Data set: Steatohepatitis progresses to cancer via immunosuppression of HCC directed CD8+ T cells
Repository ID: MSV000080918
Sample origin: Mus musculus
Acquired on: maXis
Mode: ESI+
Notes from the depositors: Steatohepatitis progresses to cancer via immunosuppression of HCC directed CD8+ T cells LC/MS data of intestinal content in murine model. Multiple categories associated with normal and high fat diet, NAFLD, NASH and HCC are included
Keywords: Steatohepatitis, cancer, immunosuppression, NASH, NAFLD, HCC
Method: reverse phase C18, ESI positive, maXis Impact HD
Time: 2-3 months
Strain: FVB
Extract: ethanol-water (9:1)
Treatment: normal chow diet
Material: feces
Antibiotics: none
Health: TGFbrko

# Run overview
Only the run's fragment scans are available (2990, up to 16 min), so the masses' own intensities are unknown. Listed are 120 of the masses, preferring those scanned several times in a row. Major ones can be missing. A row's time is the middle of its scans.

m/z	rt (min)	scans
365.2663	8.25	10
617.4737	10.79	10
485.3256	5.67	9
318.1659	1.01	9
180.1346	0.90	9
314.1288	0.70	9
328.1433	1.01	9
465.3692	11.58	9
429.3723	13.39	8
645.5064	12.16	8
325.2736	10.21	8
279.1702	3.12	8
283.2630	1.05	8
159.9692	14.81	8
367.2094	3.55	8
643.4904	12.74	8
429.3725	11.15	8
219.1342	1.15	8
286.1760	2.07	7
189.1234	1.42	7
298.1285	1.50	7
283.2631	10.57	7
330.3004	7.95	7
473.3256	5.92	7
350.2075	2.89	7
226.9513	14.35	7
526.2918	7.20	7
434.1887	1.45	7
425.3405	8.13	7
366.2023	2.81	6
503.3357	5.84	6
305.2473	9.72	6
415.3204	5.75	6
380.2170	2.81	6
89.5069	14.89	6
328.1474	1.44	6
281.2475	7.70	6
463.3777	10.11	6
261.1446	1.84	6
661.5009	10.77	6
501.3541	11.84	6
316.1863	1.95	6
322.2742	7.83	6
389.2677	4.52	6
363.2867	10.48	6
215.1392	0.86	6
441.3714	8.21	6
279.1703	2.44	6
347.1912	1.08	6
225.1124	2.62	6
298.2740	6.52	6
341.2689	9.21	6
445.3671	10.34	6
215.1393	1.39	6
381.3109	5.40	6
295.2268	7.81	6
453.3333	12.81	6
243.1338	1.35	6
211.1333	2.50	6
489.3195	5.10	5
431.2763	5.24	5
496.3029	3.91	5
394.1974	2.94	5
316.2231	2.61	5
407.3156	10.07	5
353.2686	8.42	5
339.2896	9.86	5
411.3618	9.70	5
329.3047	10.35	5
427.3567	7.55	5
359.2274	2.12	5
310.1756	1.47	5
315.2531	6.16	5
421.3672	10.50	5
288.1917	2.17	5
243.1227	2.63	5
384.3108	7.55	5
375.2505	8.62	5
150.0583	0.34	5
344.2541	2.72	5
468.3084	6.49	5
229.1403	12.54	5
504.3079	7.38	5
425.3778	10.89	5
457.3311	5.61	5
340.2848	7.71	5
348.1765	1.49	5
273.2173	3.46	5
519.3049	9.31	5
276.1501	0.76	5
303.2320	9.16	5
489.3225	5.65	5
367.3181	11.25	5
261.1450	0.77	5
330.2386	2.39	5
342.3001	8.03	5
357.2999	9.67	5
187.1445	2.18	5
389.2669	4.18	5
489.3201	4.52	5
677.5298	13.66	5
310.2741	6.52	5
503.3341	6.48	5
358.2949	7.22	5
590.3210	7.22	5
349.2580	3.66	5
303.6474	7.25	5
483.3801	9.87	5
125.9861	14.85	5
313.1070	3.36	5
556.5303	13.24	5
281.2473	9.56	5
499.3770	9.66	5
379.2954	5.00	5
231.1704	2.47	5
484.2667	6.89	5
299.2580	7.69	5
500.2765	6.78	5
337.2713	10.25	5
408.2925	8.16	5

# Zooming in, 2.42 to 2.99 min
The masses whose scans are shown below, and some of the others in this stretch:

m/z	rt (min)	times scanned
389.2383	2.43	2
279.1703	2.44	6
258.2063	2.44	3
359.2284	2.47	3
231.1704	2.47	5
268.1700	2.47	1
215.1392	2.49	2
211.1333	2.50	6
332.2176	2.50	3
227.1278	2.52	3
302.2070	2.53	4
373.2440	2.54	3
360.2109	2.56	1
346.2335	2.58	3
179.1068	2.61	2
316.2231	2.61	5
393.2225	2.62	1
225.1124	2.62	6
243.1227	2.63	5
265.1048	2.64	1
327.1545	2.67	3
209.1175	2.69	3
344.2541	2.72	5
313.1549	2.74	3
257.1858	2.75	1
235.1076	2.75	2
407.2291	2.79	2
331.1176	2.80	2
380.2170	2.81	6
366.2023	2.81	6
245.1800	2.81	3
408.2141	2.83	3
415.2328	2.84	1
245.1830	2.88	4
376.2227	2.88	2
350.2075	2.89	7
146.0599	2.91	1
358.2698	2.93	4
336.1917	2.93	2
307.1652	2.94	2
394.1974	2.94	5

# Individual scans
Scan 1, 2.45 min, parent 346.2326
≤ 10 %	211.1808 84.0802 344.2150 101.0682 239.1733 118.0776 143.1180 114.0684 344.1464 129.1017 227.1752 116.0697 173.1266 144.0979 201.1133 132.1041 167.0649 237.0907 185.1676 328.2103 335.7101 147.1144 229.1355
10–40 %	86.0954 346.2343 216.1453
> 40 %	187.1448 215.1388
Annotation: Likely formula C16H31N3O5 ([M+H]+, ion C16H32N3O5+).
Fragment ions:
m/z 84.0802 C5H10N+
m/z 129.1017 C6H13N2O+
m/z 143.1180 C7H15N2O+
m/z 187.1448 C9H19N2O2+ (C7H13NO3 lost)
m/z 201.1133 C10H17O4+ (C6H15N3O lost)
m/z 211.1808 C12H23N2O+ (C4H9NO4 lost)
m/z 215.1388 C10H19N2O3+ (C6H13NO2 lost)
m/z 227.1752 C12H23N2O2+ (C4H9NO3 lost)
m/z 346.2343 precursor

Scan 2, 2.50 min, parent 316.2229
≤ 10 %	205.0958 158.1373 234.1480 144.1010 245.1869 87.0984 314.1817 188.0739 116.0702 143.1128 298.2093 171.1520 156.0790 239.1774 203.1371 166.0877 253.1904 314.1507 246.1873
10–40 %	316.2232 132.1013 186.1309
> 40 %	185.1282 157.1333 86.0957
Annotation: Likely formula C15H29N3O4 ([M+H]+, ion C15H30N3O4+).
Fragment ions:
m/z 86.0957 C5H12N+
m/z 132.1013 C6H14NO2+ (C9H16N2O2 lost)
m/z 144.1010 C7H14NO2+ (C8H16N2O2 lost)
m/z 157.1333 C8H17N2O+ (C7H13NO3 lost)
m/z 185.1282 C9H17N2O2+ (C6H13NO2 lost)
m/z 234.1480 C14H20NO2+
m/z 245.1869 C12H25N2O3+ (C3H5NO lost)
m/z 316.2232 precursor
Ranked candidates for C15H29N3O4 [M+H]+:
Ala-Leu-Leu, CC(C)CC(NC(=O)C(CC(C)C)NC(=O)C(C)N)C(=O)O: 6%
Ala-Ile-Ile, CCC(C)C(NC(=O)C(NC(=O)C(C)N)C(C)CC)C(=O)O: 4%
Ala-Leu-Ile, CCC(C)C(NC(=O)C(CC(C)C)NC(=O)C(C)N)C(=O)O: 3%
Ala-Ile-Leu, CCC(C)C(NC(=O)C(C)N)C(=O)NC(CC(C)C)C(=O)O: 3%
other: 84%

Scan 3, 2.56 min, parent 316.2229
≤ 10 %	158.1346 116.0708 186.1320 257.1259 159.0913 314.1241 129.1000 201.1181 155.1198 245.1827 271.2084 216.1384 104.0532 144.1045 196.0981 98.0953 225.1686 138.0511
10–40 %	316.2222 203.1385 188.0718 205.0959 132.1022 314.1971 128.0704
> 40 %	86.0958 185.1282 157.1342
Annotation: Likely formula C15H29N3O4 ([M+H]+, ion C15H30N3O4+).
Fragment ions:
m/z 86.0958 C5H12N+
m/z 116.0708 C5H10NO2+
m/z 128.0704 C6H10NO2+ (C9H20N2O2 lost)
m/z 132.1022 C6H14NO2+ (C9H16N2O2 lost)
m/z 157.1342 C8H17N2O+ (C7H13NO3 lost)
m/z 159.0913 C10H11N2+
m/z 185.1282 C9H17N2O2+ (C6H13NO2 lost)
m/z 203.1385 C9H19N2O3+ (C6H11NO lost)
m/z 216.1384 C14H18NO+
m/z 316.2222 precursor

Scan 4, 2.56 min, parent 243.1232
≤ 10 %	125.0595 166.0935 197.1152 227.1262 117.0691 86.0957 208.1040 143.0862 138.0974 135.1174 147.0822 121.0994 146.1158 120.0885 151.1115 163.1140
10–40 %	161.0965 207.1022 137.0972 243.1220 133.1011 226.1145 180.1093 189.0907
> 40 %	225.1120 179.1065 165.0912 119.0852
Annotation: Likely formula C12H18O5 ([M+H]+, ion C12H19O5+).
Fragment ions:
m/z 117.0691 C9H9+
m/z 119.0852 C9H11+ (C3H8O5 lost)
m/z 125.0595 C7H9O2+ (C5H10O3 lost)
m/z 133.1011 C10H13+ (C2H6O5 lost)
m/z 161.0965 C11H13O+
m/z 165.0912 C10H13O2+ (C2H6O3 lost)
m/z 179.1065 C11H15O2+ (CH2O2 + H2O lost)
m/z 189.0907 C12H13O2+ (3 H2O lost)
m/z 207.1022 C12H15O3+ (2 H2O lost)
m/z 225.1120 C12H17O4+ (H2O lost)
m/z 243.1220 precursor
Ranked candidates for C12H18O5 [M+H]+:
O=C(O)CCC12CCCCC1(O)OC(=O)CC2: 10%
O=C(O)CCC1(CCC(=O)O)CCCCC1=O: 9%
O=C(O)CCCCC1C(=O)CCC1CC(=O)O (in silico): 7%
CC1CCC(CC(=O)O)C(CCC(=O)O)C1=O: 5%
3-[3-(2-carboxyethyl)-2-oxocyclohexyl]propanoic acid, O=C(O)CCC1CCCC(CCC(=O)O)C1=O: 4%
other: 65%

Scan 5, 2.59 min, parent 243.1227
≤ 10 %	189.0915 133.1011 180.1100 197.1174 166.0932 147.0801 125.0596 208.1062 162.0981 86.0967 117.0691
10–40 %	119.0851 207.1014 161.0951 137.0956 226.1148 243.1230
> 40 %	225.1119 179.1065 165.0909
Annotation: Likely formula C12H18O5 ([M+H]+, ion C12H19O5+).
Fragment ions:
m/z 119.0851 C9H11+ (C3H8O5 lost)
m/z 133.1011 C10H13+ (C2H6O5 lost)
m/z 137.0956 C9H13O+ (C3H6O4 lost)
m/z 165.0909 C10H13O2+ (C2H6O3 lost)
m/z 179.1065 C11H15O2+ (CH2O2 + H2O lost)
m/z 189.0915 C12H13O2+ (3 H2O lost)
m/z 197.1174 C11H17O3+ (CH2O2 lost)
m/z 207.1014 C12H15O3+ (2 H2O lost)
m/z 225.1119 C12H17O4+ (H2O lost)
m/z 243.1230 precursor
Ranked candidates for C12H18O5 [M+H]+:
O=C(O)CCC12CCCCC1(O)OC(=O)CC2: 10%
O=C(O)CCC1(CCC(=O)O)CCCCC1=O: 9%
O=C(O)CCCCC1C(=O)CCC1CC(=O)O (in silico): 7%
CC1CCC(CC(=O)O)C(CCC(=O)O)C1=O: 5%
3-[3-(2-carboxyethyl)-2-oxocyclohexyl]propanoic acid, O=C(O)CCC1CCCC(CCC(=O)O)C1=O: 4%
other: 65%

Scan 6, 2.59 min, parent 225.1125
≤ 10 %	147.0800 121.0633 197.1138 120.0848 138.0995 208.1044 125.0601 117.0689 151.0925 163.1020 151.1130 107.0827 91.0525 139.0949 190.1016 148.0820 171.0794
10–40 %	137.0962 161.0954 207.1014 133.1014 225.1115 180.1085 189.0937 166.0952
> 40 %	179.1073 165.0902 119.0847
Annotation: Appears at about the same time as scan 4, and together they fit one molecule, C12H18O5, as [M+H]+ there and [M+H-H2O]+ here. So this ion is probably C12H17O4+.
Fragment ions:
m/z 119.0847 C9H11+ (C3H6O4 lost)
m/z 125.0601 C7H9O2+ (C5H8O2 lost)
m/z 133.1014 C10H13+ (C2H4O4 lost)
m/z 137.0962 C9H13O+ (C3H4O3 lost)
m/z 147.0800 C10H11O+ (C2H6O3 lost)
m/z 161.0954 C11H13O+ (CH2O2 + H2O lost)
m/z 165.0902 C10H13O2+ (C2H4O2 lost)
m/z 179.1073 C11H15O2+ (CH2O2 lost)
m/z 207.1014 C12H15O3+ (H2O lost)
m/z 225.1115 precursor

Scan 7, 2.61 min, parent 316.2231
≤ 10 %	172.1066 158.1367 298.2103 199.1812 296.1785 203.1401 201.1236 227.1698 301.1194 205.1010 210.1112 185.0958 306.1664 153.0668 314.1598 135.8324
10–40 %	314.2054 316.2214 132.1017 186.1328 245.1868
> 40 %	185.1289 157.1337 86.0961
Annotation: Likely formula C15H29N3O4 ([M+H]+, ion C15H30N3O4+).
Fragment ions:
m/z 86.0961 C5H12N+
m/z 132.1017 C6H14NO2+ (C9H16N2O2 lost)
m/z 157.1337 C8H17N2O+ (C7H13NO3 lost)
m/z 185.1289 C9H17N2O2+ (C6H13NO2 lost)
m/z 245.1868 C12H25N2O3+ (C3H5NO lost)
m/z 316.2214 precursor
Ranked candidates for C15H29N3O4 [M+H]+:
Ala-Leu-Leu, CC(C)CC(NC(=O)C(CC(C)C)NC(=O)C(C)N)C(=O)O: 6%
Ala-Ile-Ile, CCC(C)C(NC(=O)C(NC(=O)C(C)N)C(C)CC)C(=O)O: 4%
Ala-Leu-Ile, CCC(C)C(NC(=O)C(CC(C)C)NC(=O)C(C)N)C(=O)O: 3%
Ala-Ile-Leu, CCC(C)C(NC(=O)C(C)N)C(=O)NC(CC(C)C)C(=O)O: 3%
other: 84%

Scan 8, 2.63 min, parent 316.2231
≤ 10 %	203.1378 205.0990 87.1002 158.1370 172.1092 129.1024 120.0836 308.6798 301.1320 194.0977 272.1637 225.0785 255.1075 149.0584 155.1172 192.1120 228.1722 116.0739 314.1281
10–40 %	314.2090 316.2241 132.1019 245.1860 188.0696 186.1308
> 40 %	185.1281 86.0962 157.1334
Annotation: Likely formula C15H29N3O4 ([M+H]+, ion C15H30N3O4+).
Fragment ions:
m/z 86.0962 C5H12N+
m/z 129.1024 C6H13N2O+ (C9H17NO3 lost)
m/z 132.1019 C6H14NO2+ (C9H16N2O2 lost)
m/z 157.1334 C8H17N2O+ (C7H13NO3 lost)
m/z 185.1281 C9H17N2O2+ (C6H13NO2 lost)
m/z 245.1860 C12H25N2O3+ (C3H5NO lost)
m/z 316.2241 precursor
Ranked candidates for C15H29N3O4 [M+H]+:
Ala-Leu-Leu, CC(C)CC(NC(=O)C(CC(C)C)NC(=O)C(C)N)C(=O)O: 6%
Ala-Ile-Ile, CCC(C)C(NC(=O)C(NC(=O)C(C)N)C(C)CC)C(=O)O: 4%
Ala-Leu-Ile, CCC(C)C(NC(=O)C(CC(C)C)NC(=O)C(C)N)C(=O)O: 3%
Ala-Ile-Leu, CCC(C)C(NC(=O)C(C)N)C(=O)NC(CC(C)C)C(=O)O: 3%
other: 84%

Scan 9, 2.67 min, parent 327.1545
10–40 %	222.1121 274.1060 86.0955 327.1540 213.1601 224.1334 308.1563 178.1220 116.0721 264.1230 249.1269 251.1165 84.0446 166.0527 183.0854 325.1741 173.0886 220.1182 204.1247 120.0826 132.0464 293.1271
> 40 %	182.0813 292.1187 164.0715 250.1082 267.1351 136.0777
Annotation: The ion is C15H23N2O6+.
Fragment ions:
m/z 84.0446 C4H6NO+
m/z 86.0955 C5H12N+
m/z 164.0715 C9H10NO2+ (C6H13NO4 lost)
m/z 166.0527 C11H6N2+•
m/z 178.1220 C11H16NO+ (C4H7NO5 lost)
m/z 182.0813 C9H12NO3+ (C6H11NO3 lost)
m/z 204.1247 C12H16N2O+•
m/z 213.1601 C11H21N2O2+ (C4H2O4 lost)
m/z 220.1182 C9H18NO5+ (C6H5NO lost)
m/z 222.1121 C12H16NO3+ (C3H7NO3 lost)
m/z 250.1082 C13H16NO4+ (C2H7NO2 lost)
m/z 251.1165 C13H17NO4+•
m/z 264.1230 C14H18NO4+ (CH5NO2 lost)
m/z 267.1351 C13H19N2O4+ (C2H4O2 lost)
m/z 274.1060 C15H16NO4+ (2 H2O + NH3 lost)
m/z 292.1187 C15H18NO5+ (H2O + NH3 lost)
m/z 293.1271 C15H19NO5+•
m/z 327.1540 precursor

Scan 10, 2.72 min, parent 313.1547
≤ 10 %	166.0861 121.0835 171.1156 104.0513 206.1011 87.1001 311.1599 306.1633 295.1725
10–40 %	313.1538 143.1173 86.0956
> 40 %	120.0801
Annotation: [M+H]+ of C18H20N2O3: Phe-Phe, NC(Cc1ccccc1)C(=O)NC(Cc1ccccc1)C(=O)O, or an isomer much like it.
Fragment ions:
m/z 86.0956 C5H12N+
m/z 120.0801 C8H10N+ (C10H11NO3 lost)
m/z 143.1173 C7H15N2O+ (C11H6O2 lost)
m/z 166.0861 C9H12NO2+ (C9H9NO lost)
m/z 313.1538 precursor

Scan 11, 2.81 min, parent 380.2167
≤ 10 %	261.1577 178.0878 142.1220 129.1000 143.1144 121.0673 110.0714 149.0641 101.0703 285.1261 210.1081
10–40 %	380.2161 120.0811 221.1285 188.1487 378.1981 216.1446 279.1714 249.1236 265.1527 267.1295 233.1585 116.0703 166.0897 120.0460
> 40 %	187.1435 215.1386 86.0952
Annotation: Likely formula C19H29N3O5 ([M+H]+, ion C19H30N3O5+).
Fragment ions:
m/z 101.0703 C4H9N2O+
m/z 110.0714 C5H8N3+
m/z 116.0703 C5H10NO2+
m/z 120.0811 C8H10N+
m/z 142.1220 C8H16NO+
m/z 187.1435 C9H19N2O2+ (C10H11NO3 lost)
m/z 210.1081 C6H16N3O5+ (C13H14 lost)
m/z 215.1386 C10H19N2O3+ (C9H11NO2 lost)
m/z 221.1285 C12H17N2O2+ (C7H13NO3 lost)
m/z 249.1236 C13H17N2O3+ (C6H13NO2 lost)
m/z 279.1714 C15H23N2O3+ (C4H7NO2 lost)
m/z 380.2161 precursor

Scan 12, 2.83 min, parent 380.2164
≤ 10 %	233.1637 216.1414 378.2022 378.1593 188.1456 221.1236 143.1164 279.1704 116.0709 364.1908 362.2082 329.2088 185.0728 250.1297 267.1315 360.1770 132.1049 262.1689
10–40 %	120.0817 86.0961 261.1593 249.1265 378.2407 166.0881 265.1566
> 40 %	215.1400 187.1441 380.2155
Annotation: Likely formula C19H29N3O5 ([M+H]+, ion C19H30N3O5+).
Fragment ions:
m/z 86.0961 C5H12N+
m/z 116.0709 C5H10NO2+
m/z 120.0817 C8H10N+
m/z 187.1441 C9H19N2O2+ (C10H11NO3 lost)
m/z 215.1400 C10H19N2O3+ (C9H11NO2 lost)
m/z 233.1637 C14H21N2O+ (C5H9NO4 lost)
m/z 261.1593 C15H21N2O2+ (C4H9NO3 lost)
m/z 265.1566 C17H19N3+•
m/z 279.1704 C15H23N2O3+ (C4H7NO2 lost)
m/z 362.2082 C19H28N3O4+ (H2O lost)
m/z 380.2155 precursor

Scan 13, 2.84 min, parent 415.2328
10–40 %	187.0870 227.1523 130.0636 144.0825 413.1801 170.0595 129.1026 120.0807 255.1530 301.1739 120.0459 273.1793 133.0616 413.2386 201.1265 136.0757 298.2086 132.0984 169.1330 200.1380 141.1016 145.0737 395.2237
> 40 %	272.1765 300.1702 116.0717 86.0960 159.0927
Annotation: Tentative composition C22H31N4O4+. Likely class: Carboxylic acids and derivatives.
Fragment ions:
m/z 86.0960 C5H12N+
m/z 120.0807 C8H10N+
m/z 129.1026 C6H13N2O+
m/z 133.0616 C4H9N2O3+
m/z 136.0757 C8H10NO+
m/z 141.1016 C7H13N2O+
m/z 159.0927 C10H11N2+
m/z 169.1330 C9H17N2O+
m/z 170.0595 C11H8NO+
m/z 187.0870 C11H11N2O+
m/z 201.1265 C14H17O+
m/z 272.1765 C16H22N3O+ (C6H9NO3 lost)
m/z 300.1702 C17H22N3O2+ (C5H9NO2 lost)
Ranked candidates for C22H30N4O4 [M+H]+:
CCC(C)C(NC(=O)C(N)Cc1c[nH]c2ccccc12)C(=O)N1CCCC1C(=O)O: 19%
CC(C)CC(NC(=O)C(N)Cc1c[nH]c2ccccc12)C(=O)N1CCCC1C(=O)O: 14%
CCC(C)C(N)C(=O)NC(Cc1c[nH]c2ccccc12)C(=O)N1CCCC1C(=O)O: 13%
CC(C)CC(N)C(=O)NC(Cc1c[nH]c2ccccc12)C(=O)N1CCCC1C(=O)O: 13%
other: 41%

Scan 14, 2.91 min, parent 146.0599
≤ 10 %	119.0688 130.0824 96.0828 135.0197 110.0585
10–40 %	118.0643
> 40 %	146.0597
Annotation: The ion is C9H8NO+.
Fragment ions:
m/z 118.0643 C8H8N+ (CO lost)
m/z 146.0597 precursor

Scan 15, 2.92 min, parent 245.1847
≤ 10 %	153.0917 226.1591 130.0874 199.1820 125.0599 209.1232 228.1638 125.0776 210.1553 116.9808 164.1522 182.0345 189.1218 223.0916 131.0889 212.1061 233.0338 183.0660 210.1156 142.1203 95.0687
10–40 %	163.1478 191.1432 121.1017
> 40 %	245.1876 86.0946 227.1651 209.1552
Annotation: Tentative composition C12H25N2O3+. A better scan would help confirm this. Some main peaks are unassigned, so the spectrum may be mixed.

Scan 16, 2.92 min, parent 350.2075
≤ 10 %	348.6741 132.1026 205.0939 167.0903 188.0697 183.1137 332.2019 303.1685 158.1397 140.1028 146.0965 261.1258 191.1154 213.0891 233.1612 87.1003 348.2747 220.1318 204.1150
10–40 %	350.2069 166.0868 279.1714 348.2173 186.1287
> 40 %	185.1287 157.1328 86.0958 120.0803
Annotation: Tentatively Ala-Leu-Phe, CC(C)CC(NC(=O)C(C)N)C(=O)NC(Cc1ccccc1)C(=O)O or a related isomer (C18H27N3O4, [M+H]+). Likely class: Polypeptides.
Fragment ions:
m/z 86.0958 C5H12N+
m/z 120.0803 C8H10N+
m/z 132.1026 C6H14NO2+
m/z 146.0965 C10H12N+
m/z 157.1328 C8H17N2O+ (C10H11NO3 lost)
m/z 166.0868 C9H12NO2+ (C9H16N2O2 lost)
m/z 183.1137 C9H15N2O2+ (C9H13NO2 lost)
m/z 185.1287 C9H17N2O2+ (C9H11NO2 lost)
m/z 186.1287 C13H16N+ (C5H12N2O4 lost)
m/z 188.0697 C11H10NO2+ (C7H18N2O2 lost)
m/z 279.1714 C15H23N2O3+ (C3H5NO lost)
m/z 350.2069 precursor
Ranked candidates for C18H27N3O4 [M+H]+:
Ala-Leu-Phe, CC(C)CC(NC(=O)C(C)N)C(=O)NC(Cc1ccccc1)C(=O)O: 40%
Ala-Ile-Phe, CCC(C)C(NC(=O)C(C)N)C(=O)NC(Cc1ccccc1)C(=O)O: 4%
Ala-Phe-Leu, CC(C)CC(NC(=O)C(Cc1ccccc1)NC(=O)C(C)N)C(=O)O: 3%
other: 53%

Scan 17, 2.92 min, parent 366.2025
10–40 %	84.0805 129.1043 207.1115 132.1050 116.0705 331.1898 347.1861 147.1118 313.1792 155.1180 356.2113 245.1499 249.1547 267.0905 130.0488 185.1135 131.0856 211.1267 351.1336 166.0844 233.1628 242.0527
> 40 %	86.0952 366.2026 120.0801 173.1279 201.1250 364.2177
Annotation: Tentative composition C18H28N3O5+.

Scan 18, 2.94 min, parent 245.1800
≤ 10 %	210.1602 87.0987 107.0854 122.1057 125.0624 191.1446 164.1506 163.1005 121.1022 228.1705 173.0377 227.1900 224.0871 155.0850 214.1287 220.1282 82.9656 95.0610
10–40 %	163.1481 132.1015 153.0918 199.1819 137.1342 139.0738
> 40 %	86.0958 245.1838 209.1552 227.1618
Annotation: By mass alone: 86.0958 C5H12N+. Formula: undetermined. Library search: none.

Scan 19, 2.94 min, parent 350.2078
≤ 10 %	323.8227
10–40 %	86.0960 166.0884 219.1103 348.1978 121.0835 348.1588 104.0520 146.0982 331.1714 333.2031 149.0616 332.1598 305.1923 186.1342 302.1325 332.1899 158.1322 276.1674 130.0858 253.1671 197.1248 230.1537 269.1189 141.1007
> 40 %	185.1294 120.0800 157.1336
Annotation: By mass alone: 120.0800 C8H10N+, 86.0960 C5H12N+. Formula: undetermined. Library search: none.

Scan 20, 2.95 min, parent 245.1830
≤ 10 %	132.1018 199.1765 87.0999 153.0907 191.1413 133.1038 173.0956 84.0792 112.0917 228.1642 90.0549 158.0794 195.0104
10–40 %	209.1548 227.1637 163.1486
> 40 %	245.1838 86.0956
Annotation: Formula: undetermined. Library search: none.

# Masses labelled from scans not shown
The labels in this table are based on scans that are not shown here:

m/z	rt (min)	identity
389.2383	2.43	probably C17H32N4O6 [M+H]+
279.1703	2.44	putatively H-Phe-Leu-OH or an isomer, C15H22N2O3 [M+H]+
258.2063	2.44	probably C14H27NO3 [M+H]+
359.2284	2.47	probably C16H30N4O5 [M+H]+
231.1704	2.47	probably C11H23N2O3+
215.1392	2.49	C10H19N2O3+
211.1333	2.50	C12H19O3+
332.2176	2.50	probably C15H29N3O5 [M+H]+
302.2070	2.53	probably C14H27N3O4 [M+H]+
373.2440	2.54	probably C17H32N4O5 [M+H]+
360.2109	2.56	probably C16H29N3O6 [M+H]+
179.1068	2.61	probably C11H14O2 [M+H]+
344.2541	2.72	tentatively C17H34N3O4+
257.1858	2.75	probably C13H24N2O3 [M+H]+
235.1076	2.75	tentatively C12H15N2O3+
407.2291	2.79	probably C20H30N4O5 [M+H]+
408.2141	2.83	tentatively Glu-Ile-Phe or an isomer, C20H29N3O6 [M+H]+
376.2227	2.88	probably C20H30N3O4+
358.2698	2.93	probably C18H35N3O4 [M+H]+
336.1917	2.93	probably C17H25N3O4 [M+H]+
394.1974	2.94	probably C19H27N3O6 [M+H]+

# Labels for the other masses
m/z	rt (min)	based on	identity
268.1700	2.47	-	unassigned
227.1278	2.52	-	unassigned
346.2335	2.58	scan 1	probably C16H31N3O5 [M+H]+
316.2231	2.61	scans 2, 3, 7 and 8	probably C15H29N3O4 [M+H]+
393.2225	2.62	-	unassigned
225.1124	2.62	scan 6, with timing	probably [M+H-H2O]+ of the molecule that gives 243.1227 (C12H18O5)
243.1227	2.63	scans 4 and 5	probably C12H18O5 [M+H]+
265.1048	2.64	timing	probably [M+Na]+ of the molecule that gives 243.1227 (C12H18O5)
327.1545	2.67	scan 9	C15H23N2O6+
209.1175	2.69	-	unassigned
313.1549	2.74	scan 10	Phe-Phe or an isomer, C18H20N2O3 [M+H]+
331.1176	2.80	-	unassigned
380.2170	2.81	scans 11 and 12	probably C19H29N3O5 [M+H]+
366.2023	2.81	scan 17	tentatively C18H28N3O5+
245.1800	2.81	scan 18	unassigned
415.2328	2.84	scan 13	tentatively C22H31N4O4+
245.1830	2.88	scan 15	tentatively C12H25N2O3+ (the spectrum may be mixed)
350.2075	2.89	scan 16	tentatively Ala-Leu-Phe or an isomer, C18H27N3O4 [M+H]+
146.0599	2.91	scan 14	C9H8NO+
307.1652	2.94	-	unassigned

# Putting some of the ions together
- At 2.63 min, 3 masses probably come from one molecule, C12H18O5: 243.1227 [M+H]+, 265.1048 [M+Na]+ and 225.1124 [M+H-H2O]+.